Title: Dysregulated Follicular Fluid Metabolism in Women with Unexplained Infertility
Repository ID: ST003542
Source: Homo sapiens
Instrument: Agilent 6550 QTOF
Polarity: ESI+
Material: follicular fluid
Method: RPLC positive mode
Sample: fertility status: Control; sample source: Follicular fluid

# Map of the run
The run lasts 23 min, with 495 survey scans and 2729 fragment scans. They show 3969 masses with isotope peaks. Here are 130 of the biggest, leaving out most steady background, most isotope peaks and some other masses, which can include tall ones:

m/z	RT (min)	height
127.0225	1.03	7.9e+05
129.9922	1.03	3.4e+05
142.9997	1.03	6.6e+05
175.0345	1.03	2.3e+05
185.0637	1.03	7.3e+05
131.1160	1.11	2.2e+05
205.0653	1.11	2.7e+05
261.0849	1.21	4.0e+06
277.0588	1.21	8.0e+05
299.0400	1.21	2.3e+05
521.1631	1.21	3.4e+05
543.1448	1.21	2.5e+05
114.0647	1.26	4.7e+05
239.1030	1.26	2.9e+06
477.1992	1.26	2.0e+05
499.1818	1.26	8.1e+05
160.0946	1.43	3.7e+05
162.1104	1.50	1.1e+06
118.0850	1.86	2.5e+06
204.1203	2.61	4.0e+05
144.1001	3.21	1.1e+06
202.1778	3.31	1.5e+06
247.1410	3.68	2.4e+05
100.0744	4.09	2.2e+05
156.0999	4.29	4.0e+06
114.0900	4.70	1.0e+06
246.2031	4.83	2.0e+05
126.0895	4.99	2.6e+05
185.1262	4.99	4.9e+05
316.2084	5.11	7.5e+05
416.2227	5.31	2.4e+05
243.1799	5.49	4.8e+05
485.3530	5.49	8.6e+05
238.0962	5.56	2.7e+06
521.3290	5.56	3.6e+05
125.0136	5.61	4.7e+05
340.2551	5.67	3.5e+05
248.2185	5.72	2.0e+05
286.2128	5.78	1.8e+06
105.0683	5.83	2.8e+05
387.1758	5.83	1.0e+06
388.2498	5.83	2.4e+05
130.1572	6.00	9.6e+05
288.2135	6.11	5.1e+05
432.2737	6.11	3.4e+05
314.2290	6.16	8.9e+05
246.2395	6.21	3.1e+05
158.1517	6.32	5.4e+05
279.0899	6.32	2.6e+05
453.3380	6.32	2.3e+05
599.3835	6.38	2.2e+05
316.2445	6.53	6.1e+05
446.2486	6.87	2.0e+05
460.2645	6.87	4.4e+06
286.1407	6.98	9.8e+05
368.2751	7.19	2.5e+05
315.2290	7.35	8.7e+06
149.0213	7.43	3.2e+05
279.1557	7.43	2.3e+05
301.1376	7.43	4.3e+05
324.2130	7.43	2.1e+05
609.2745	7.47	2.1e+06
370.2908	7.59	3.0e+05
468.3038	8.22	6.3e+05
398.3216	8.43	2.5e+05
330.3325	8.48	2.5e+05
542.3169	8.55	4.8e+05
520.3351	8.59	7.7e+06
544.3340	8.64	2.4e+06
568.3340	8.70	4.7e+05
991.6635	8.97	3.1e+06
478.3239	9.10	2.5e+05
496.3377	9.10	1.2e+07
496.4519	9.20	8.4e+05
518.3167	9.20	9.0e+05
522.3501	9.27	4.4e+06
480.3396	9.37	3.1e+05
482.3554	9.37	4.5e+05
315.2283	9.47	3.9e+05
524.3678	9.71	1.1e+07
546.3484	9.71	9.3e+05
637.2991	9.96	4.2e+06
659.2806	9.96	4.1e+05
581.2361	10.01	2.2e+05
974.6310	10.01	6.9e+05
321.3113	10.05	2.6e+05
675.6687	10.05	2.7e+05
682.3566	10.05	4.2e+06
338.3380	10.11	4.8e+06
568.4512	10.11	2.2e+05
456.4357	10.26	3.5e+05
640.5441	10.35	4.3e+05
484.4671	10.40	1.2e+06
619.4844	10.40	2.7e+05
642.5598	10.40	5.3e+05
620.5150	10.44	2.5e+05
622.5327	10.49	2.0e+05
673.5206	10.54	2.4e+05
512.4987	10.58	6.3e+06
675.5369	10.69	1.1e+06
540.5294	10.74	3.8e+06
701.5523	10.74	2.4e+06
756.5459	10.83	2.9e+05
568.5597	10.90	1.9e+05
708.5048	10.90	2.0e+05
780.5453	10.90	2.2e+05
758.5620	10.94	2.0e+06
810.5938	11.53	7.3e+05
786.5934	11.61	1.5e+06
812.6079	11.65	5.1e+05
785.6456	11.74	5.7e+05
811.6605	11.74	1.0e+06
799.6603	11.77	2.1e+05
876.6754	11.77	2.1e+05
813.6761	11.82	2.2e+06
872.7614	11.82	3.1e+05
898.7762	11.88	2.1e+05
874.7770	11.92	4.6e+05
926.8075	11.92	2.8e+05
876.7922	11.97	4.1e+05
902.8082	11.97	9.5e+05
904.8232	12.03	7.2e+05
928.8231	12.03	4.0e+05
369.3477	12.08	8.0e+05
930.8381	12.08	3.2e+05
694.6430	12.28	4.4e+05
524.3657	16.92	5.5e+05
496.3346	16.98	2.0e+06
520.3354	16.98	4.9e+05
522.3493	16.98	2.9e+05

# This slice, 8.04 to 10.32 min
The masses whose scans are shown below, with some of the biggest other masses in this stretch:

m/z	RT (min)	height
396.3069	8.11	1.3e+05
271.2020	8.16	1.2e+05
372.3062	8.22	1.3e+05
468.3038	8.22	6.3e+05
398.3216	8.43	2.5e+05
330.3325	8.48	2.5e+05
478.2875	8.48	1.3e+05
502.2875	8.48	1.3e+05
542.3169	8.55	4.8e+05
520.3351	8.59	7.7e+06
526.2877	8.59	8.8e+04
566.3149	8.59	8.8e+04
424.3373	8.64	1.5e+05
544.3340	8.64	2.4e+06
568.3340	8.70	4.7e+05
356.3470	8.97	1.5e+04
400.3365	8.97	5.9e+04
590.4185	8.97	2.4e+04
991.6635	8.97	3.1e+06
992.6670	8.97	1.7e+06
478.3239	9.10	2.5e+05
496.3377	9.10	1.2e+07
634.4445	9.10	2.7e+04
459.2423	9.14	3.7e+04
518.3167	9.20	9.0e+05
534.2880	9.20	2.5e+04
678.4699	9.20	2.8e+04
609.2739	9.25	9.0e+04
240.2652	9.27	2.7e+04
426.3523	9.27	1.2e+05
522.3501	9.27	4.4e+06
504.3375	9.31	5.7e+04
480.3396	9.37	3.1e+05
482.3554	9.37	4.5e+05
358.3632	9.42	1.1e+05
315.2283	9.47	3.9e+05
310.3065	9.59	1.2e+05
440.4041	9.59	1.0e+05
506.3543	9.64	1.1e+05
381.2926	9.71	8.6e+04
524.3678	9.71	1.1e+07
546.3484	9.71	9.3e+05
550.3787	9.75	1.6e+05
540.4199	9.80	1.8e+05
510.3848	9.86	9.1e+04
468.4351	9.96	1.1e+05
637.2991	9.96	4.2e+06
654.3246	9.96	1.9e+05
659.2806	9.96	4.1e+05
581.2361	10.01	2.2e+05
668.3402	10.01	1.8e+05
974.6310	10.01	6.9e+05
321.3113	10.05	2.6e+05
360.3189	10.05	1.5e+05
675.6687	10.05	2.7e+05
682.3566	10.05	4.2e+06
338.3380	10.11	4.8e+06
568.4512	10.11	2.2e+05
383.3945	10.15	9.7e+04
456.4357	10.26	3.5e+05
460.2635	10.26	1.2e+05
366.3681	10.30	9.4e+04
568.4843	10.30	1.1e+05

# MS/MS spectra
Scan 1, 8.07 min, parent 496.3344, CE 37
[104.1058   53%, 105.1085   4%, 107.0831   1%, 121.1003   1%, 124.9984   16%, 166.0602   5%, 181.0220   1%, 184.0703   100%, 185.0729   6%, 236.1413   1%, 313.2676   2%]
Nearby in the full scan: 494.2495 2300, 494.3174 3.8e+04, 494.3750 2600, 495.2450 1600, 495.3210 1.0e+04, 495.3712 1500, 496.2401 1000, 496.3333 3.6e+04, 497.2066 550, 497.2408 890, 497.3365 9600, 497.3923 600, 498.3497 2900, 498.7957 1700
lysophosphatidylcholine; LPC 16:0; C24H50NO7P; [M+H]+.
Fragment ions:
104.1058 = C5H14NO+
124.9984 = C2H6O4P+

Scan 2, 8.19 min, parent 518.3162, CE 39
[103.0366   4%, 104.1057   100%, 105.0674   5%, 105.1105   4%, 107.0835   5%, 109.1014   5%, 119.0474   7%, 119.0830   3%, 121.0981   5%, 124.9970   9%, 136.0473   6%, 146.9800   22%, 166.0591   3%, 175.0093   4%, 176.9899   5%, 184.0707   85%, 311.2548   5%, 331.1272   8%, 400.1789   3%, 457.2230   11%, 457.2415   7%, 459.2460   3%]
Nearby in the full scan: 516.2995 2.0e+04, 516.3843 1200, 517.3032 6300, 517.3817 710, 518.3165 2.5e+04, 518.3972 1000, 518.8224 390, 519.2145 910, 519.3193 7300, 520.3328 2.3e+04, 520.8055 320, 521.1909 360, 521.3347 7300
Appears at about the same time as scan 1, and together they fit one molecule, C24H50NO7P, as [M+H]+ there and [M+Na]+ here. A weak lead: LPC 16:0, C24H50NO7P, [M+Na]+. This ion alone may not settle the call. (p = 0.50).
Fragment ions:
104.1057 = C5H14NO+
119.0474 = C8H7O+
146.9800 = C2H5NaO4P+
176.9899 = C3H7NaO5P+
331.1272 = C13H25NaO6P+ (C11H25NO lost)

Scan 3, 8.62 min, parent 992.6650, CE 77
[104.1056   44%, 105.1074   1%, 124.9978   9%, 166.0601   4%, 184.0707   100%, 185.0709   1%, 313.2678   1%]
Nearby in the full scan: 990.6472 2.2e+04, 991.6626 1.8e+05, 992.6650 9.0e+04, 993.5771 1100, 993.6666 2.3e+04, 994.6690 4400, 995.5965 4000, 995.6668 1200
Best ion formula, uncertain: C48H101N2O14P2+. The selected precursor is its M+1 isotope peak. (p = 0.69)

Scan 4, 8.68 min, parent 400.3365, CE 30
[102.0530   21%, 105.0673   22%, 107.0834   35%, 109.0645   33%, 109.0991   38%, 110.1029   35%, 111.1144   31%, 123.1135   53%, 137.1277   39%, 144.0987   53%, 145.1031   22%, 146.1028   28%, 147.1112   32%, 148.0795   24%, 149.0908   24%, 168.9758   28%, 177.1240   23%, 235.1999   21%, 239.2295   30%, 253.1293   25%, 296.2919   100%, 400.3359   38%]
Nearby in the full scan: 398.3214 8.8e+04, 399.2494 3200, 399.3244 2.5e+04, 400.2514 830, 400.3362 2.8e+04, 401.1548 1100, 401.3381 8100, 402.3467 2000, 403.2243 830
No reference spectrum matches. No formula scored well. Small ions: 149.0908 C5H13N2O3+, 147.1112 C6H15N2O2+, 109.0645 C7H9O+.

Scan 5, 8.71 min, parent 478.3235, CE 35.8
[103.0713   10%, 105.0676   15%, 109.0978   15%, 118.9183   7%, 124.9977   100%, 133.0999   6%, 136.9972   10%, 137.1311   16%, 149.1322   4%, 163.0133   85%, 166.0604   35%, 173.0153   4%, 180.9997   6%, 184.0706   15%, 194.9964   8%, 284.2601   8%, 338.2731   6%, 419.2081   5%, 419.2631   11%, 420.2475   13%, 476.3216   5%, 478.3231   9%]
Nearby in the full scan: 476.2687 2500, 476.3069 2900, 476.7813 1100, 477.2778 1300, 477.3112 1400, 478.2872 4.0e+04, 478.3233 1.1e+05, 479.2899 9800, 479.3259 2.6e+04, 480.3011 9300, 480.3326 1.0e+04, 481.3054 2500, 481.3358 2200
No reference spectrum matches. Tentative formulas, best first: C26H44N3O5+, score 0.17. Small ions: 137.1311 C10H17+, 133.0999 C10H13+.

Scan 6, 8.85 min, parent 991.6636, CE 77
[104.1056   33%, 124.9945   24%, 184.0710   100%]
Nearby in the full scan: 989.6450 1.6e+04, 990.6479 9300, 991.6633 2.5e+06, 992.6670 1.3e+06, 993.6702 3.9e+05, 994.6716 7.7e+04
Best ion formula, uncertain: C48H101N2O14P2+. (p = 0.71).
Fragment ions:
104.1056 = C5H14NO+
184.0710 = C5H15NO4P+

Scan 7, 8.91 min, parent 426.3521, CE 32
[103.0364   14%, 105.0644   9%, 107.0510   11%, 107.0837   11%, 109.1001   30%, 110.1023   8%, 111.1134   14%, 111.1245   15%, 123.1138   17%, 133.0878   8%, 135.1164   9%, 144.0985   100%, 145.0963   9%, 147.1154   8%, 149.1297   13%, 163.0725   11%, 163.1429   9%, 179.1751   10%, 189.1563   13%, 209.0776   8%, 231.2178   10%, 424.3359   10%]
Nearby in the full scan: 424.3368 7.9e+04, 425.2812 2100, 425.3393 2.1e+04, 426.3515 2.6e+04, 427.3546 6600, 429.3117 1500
Best ion formula, uncertain: C25H48NO4+. A better scan would help confirm this. Much of the strong signal is not assigned to this ion.

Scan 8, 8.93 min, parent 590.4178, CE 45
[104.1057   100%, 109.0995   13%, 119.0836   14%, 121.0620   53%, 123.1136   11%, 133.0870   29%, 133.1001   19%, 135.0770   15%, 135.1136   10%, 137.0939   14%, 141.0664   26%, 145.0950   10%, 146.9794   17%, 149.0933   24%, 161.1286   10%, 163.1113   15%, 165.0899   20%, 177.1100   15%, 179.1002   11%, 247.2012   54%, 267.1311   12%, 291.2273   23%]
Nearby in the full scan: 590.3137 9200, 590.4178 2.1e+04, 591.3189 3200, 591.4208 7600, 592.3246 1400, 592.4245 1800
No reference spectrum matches. No formula scored well. Small ions: 163.1113 C11H15O+, 133.1001 C10H13+, 109.0995 C8H13+, 104.1057 C5H14NO+.

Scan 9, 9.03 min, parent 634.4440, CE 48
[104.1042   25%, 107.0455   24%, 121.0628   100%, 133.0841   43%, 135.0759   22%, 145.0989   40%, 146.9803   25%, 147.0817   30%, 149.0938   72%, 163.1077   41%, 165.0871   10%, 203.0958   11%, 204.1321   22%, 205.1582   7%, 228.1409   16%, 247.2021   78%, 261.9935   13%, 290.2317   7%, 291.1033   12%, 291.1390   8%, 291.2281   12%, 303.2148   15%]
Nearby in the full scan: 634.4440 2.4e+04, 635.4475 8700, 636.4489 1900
Ion formula C33H64NO10+; adduct and structure open. A better scan would help confirm this. Much of the strong signal is not assigned to this ion.

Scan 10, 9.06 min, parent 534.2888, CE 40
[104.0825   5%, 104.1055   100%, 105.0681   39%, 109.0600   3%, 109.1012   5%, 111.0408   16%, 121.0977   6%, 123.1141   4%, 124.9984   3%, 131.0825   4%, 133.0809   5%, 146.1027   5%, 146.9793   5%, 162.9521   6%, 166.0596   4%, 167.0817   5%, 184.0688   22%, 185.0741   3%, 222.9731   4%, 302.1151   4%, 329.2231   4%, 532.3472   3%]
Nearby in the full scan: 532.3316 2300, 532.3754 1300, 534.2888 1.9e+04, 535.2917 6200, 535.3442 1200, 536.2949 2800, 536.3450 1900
A weak lead: LPC 16:0, C24H50NO7P, [M+K]+. This ion alone may not settle the call. (p = 0.58).
Fragment ions:
104.1055 = C5H14NO+
105.0681 = C8H9+
109.1012 = C8H13+

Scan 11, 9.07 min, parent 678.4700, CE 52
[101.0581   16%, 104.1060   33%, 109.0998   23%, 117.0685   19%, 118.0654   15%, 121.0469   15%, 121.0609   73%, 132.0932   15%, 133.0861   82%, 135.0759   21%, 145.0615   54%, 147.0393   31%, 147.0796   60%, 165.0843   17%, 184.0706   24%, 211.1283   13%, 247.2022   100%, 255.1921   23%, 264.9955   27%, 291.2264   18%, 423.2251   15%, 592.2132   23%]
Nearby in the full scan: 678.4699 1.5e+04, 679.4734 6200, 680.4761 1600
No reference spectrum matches. No formula scored well. Small ions: 117.0685 C9H9+, 109.0998 C8H13+, 104.1060 C5H14NO+.

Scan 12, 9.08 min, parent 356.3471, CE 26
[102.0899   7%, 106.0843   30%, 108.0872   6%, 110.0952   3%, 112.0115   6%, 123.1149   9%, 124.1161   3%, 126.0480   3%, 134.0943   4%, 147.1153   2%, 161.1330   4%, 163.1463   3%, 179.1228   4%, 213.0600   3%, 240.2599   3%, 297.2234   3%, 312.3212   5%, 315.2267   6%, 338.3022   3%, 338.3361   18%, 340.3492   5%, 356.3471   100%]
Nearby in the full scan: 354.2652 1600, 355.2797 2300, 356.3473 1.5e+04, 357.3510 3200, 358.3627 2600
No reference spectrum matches. No formula scored well. Neutral losses: H2O to 338.3361. Small ions: 147.1153 C11H15+, 123.1149 C9H15+, 110.0952 C7H12N+.

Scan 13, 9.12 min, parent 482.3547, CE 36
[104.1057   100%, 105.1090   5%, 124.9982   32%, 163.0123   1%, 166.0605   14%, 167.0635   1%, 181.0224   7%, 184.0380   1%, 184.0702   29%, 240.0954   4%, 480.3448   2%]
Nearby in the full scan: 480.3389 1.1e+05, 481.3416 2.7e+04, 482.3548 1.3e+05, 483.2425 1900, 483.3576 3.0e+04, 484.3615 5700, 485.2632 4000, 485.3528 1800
Probably LPC O-16:0, C24H52NO6P, as [M+H]+. (p = 0.89).
Fragment ions:
104.1057 = C5H14NO+
124.9982 = C2H6O4P+
166.0605 = C5H13NO3P+

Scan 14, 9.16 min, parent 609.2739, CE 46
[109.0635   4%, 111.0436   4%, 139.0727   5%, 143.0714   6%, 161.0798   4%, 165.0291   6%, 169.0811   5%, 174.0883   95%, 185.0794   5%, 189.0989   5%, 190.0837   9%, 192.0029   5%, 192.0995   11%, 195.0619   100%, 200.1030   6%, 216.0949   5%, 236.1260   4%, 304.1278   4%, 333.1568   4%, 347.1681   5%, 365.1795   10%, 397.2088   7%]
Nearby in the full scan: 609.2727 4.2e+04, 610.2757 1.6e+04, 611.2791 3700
Ion formula C33H41N2O9+; adduct and structure open.

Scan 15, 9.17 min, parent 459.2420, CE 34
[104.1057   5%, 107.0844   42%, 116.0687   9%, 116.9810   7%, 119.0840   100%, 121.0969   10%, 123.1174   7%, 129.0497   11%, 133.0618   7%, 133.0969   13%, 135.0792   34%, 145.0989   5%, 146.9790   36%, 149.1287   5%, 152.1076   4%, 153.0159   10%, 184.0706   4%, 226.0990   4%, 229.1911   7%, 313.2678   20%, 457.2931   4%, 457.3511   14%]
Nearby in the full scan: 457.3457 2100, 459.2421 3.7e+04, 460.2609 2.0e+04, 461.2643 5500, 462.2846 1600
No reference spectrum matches. No formula scored well. Small ions: 119.0840 C9H11+, 116.0687 C5H10NO2+, 107.0844 C8H11+.

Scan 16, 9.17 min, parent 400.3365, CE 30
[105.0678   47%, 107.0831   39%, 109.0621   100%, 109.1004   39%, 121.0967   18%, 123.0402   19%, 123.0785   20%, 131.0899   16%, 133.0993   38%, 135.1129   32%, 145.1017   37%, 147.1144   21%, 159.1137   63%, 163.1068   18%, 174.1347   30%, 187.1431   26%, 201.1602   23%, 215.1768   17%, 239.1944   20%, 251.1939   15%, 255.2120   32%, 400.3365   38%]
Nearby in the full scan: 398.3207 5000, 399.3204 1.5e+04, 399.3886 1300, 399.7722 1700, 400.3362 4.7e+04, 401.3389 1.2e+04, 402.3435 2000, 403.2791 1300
Best ion formula, uncertain: C23H46NO4+. A better scan would help confirm this. Much of the strong signal is not assigned to this ion.

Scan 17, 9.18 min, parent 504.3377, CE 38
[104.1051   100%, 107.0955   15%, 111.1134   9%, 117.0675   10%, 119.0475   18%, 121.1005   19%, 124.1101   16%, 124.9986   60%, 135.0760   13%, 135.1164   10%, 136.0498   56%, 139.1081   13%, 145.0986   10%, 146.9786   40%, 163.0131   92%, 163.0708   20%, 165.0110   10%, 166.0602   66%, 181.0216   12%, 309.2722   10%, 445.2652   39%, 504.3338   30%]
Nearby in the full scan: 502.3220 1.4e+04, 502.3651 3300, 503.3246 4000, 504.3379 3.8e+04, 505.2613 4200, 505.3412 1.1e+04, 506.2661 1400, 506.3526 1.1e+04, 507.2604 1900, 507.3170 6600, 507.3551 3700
Elutes with scan 13, and the two masses fit one molecule, C24H52NO6P, as [M+H]+ there and [M+Na]+ here. So this ion is probably C24H52NNaO6P+.
Fragment ions:
119.0475 = C8H7O+
121.1005 = C9H13+
124.1101 = C8H14N+
135.1164 = C10H15+
136.0498 = C8H8O2+•
139.1081 = C7H16NaO+
166.0602 = C9H10O3+•
181.0216 = C3H11NaO5P+
309.2722 = C18H38NaO2+ (C6H14NO4P lost)
445.2652 = C21H43NaO6P+ (C3H9N lost)
504.3338 = C24H52NNaO6P+ (precursor)

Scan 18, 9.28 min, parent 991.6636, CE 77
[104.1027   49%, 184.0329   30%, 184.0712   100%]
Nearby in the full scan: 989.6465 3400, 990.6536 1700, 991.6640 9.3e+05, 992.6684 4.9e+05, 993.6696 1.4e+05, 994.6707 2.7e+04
A weak lead: LPC 16:0, C24H50NO7P, [2M+H]+. This ion alone may not settle the call. (p = 0.63).
Fragment ions:
184.0712 = C5H15NO4P+

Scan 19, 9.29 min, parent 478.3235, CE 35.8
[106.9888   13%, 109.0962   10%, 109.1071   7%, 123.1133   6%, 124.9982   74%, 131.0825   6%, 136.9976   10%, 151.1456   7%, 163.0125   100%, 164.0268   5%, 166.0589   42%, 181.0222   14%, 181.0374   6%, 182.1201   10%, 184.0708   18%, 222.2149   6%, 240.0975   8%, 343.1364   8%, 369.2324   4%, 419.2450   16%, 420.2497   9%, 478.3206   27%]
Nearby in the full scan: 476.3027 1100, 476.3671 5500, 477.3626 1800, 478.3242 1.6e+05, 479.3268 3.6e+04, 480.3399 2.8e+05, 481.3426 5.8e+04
Ion formula C24H49NO6P+; adduct and structure open. This ion alone may not settle the call.

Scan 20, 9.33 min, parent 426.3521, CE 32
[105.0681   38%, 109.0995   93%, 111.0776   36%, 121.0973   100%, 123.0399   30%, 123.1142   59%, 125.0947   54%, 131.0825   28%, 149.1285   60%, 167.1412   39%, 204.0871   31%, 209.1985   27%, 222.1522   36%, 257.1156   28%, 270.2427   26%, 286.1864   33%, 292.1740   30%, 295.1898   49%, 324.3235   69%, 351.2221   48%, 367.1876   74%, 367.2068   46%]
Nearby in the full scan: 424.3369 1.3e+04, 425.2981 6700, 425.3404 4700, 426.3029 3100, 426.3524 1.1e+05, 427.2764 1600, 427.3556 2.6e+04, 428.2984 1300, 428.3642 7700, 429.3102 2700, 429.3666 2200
Best ion formula, uncertain: C25H48NO4+. A better scan would help confirm this. Much of the strong signal is not assigned to this ion.

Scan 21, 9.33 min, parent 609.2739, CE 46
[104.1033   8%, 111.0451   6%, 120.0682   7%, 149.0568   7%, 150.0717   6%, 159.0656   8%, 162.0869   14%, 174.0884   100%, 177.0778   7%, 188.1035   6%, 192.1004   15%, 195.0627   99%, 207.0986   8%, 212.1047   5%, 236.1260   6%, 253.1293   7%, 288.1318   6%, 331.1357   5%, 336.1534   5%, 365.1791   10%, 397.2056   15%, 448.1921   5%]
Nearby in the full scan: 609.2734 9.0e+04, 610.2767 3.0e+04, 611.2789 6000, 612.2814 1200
Ion formula C33H41N2O9+; adduct and structure open. (p = 1.00).
Fragment ions:
192.1004 = C11H14NO2+
195.0627 = C10H11O4+
212.1047 = C14H14NO+
236.1260 = C13H18NO3+
331.1357 = C15H23O8+
365.1791 = C16H29O9+
397.2056 = C20H31NO7+•
448.1921 = C23H30NO8+ (C10H11NO lost)

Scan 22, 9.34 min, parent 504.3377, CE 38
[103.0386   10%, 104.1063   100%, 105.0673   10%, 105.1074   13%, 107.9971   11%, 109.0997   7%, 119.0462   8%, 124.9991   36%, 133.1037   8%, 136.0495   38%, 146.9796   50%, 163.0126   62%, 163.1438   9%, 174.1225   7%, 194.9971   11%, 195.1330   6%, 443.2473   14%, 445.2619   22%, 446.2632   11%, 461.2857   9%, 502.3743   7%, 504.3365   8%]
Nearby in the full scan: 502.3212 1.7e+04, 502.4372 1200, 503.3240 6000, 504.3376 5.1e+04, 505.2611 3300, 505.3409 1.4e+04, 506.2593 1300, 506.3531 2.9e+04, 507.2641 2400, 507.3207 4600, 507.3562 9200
This mass peaks at the same time as that of scan 13, and the two masses fit one molecule, C24H52NO6P, as [M+H]+ there and [M+Na]+ here. A weak lead: LPC O-16:0, C24H52NO6P, [M+Na]+. (p = 0.59).
Fragment ions:
103.0386 = C4H7O3+
104.1063 = C5H14NO+
109.0997 = C8H13+
146.9796 = C2H5NaO4P+
163.0126 = C3H9NaO4P+
195.1330 = C10H20NaO2+
504.3365 = C24H52NNaO6P+ (precursor)

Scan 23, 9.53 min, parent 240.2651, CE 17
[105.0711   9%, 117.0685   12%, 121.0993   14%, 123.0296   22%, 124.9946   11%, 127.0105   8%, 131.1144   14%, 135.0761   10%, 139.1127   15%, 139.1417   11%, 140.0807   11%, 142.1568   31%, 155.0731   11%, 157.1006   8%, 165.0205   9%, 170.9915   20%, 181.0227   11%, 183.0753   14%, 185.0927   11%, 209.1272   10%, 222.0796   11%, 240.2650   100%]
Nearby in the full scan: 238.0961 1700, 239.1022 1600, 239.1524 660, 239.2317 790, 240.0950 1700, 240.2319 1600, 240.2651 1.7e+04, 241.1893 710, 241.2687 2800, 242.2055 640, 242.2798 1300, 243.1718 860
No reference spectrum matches. No formula scored well.

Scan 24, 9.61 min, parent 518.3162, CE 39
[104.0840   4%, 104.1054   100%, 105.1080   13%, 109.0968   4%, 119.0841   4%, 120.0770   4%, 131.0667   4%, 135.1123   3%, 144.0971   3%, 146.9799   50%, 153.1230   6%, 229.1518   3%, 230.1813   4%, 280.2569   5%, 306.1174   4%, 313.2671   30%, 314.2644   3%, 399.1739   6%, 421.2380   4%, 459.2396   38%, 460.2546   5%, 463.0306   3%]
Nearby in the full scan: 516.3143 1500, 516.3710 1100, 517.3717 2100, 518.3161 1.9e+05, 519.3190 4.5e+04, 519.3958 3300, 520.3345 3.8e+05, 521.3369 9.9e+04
This mass peaks at the same time as that of scan 1, and together they fit one molecule, C24H50NO7P, as [M+H]+ there and [M+Na]+ here. Probably LPC 16:0, C24H50NO7P, as [M+Na]+. A better scan would help confirm this. (p = 0.87).
Fragment ions:
104.1054 = C5H14NO+
146.9799 = C2H5NaO4P+
153.1230 = C8H18NaO+

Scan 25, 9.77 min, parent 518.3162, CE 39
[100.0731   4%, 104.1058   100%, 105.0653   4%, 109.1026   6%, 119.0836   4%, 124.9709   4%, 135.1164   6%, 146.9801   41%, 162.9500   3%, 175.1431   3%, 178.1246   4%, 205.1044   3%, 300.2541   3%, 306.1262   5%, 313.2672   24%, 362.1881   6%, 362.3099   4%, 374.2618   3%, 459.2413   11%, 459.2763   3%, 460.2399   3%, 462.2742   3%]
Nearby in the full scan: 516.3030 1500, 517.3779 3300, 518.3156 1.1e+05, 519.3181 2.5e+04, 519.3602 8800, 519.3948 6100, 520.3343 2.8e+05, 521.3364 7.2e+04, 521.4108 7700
This mass peaks at the same time as that of scan 1, and together they fit one molecule, C24H50NO7P, as [M+H]+ there and [M+Na]+ here. Probably LPC 16:0, C24H50NO7P, as [M+Na]+. A better scan would help confirm this. (p = 0.87).
Fragment ions:
104.1058 = C5H14NO+
135.1164 = C10H15+
146.9801 = C2H5NaO4P+

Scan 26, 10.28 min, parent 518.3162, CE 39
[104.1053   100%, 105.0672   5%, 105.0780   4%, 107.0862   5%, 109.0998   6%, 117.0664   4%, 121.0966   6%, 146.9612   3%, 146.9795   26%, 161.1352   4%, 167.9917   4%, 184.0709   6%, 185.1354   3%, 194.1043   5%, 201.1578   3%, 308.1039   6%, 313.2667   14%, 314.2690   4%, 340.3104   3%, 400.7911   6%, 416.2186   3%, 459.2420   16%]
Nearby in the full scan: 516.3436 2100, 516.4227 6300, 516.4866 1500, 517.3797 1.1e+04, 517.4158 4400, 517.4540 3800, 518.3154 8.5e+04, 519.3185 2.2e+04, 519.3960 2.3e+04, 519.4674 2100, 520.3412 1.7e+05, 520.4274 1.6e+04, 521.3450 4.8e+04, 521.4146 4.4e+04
This mass peaks at the same time as that of scan 1, and the two masses fit one molecule, C24H50NO7P, as [M+H]+ there and [M+Na]+ here. Probably LPC 16:0, C24H50NO7P, as [M+Na]+. (p = 0.88).
Fragment ions:
104.1053 = C5H14NO+
109.0998 = C8H13+
459.2420 = C21H41NaO7P+ (C3H9N lost)

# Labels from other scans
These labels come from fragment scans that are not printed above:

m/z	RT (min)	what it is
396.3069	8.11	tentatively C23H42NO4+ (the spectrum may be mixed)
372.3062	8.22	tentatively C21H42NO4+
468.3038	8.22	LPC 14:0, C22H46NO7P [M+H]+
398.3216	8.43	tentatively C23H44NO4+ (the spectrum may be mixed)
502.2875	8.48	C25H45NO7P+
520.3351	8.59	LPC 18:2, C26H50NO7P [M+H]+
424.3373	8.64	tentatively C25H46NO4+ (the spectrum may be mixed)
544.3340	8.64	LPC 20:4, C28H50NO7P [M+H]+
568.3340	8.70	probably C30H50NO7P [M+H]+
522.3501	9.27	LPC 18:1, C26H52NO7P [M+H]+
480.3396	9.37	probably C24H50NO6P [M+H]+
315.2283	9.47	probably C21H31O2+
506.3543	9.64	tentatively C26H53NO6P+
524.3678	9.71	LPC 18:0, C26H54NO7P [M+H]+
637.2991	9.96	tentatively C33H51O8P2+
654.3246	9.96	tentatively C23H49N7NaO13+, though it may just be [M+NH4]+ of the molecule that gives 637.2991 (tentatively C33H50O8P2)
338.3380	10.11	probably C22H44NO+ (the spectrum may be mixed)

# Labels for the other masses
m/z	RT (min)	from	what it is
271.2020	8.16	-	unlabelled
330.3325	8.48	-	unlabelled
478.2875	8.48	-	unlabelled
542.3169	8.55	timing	probably [M+Na]+ of the molecule that gives 520.3351 (LPC 18:2)
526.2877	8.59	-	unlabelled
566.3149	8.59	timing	probably [M+Na]+ of the molecule that gives 544.3340 (LPC 20:4)
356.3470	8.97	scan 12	unlabelled
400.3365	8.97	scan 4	unlabelled
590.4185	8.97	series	probably a PEG-type polymer or detergent, in a series with steps of C2H4O
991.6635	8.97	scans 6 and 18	tentatively LPC 16:0, C24H50NO7P [2M+H]+
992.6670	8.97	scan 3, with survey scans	probably an isotope peak of 991.6635
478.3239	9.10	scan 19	probably C24H49NO6P+
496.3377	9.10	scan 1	LPC 16:0, C24H50NO7P [M+H]+
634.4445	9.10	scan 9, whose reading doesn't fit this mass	probably a PEG-type polymer or detergent, in a series with steps of C2H4O
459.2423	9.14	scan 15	unlabelled
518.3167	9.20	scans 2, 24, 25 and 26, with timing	probably [M+Na]+ of the molecule that gives 496.3377 (LPC 16:0)
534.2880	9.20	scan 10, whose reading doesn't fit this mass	unlabelled
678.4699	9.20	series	probably a PEG-type polymer or detergent, in a series with steps of C2H4O
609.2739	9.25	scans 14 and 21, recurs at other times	probably C33H41N2O9+ (perhaps background, or a peak's tail)
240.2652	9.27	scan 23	unlabelled
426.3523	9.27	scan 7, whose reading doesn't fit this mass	unlabelled
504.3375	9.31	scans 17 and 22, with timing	probably [M+Na]+ of the molecule that gives 482.3554 (likely LPC O-16:0)
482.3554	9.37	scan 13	likely LPC O-16:0, C24H52NO6P [M+H]+
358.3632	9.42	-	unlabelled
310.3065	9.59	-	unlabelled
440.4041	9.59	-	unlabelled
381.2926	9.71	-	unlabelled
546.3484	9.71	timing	probably [M+Na]+ of the molecule that gives 524.3678 (LPC 18:0)
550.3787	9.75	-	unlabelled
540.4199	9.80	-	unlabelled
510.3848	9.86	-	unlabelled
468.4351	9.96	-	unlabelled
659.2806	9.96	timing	probably [M+Na]+ of the molecule that gives 637.2991 (tentatively C33H50O8P2)
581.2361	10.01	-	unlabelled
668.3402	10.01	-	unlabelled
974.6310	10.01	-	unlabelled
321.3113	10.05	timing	probably [M+H-NH3]+ of the molecule that gives 338.3380 (C22H43NO)
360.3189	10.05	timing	probably [M+Na]+ of the molecule that gives 338.3380 (C22H43NO)
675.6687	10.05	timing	probably [2M+H]+ of the molecule that gives 338.3380 (C22H43NO)
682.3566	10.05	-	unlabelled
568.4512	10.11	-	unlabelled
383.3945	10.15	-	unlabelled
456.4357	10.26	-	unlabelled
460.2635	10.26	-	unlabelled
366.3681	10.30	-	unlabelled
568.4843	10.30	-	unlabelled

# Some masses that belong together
- At 8.59 min, 2 masses probably come from one molecule, LPC 18:2 (C26H50NO7P): 520.3351 [M+H]+ and 542.3169 [M+Na]+.
- At 8.64 min, 2 masses probably come from one molecule, LPC 20:4 (C28H50NO7P): 544.3340 [M+H]+ and 566.3149 [M+Na]+.
- At 9.10 min, 2 masses probably come from one molecule, LPC 16:0 (C24H50NO7P): 496.3377 [M+H]+ and 518.3167 [M+Na]+.
- At 9.37 min, 2 masses probably come from one molecule, likely LPC O-16:0 (C24H52NO6P): 482.3554 [M+H]+ and 504.3375 [M+Na]+.
- At 9.71 min, 2 masses probably come from one molecule, LPC 18:0 (C26H54NO7P): 524.3678 [M+H]+ and 546.3484 [M+Na]+.
- At 9.96 min, 2 masses probably come from one molecule, C33H50O8P2: 637.2991 [M+H]+ and 659.2806 [M+Na]+.
- At 10.11 min, 4 masses probably come from one molecule, C22H43NO: 338.3380 [M+H]+, 360.3189 [M+Na]+, 675.6687 [2M+H]+ and 321.3113 [M+H-NH3]+.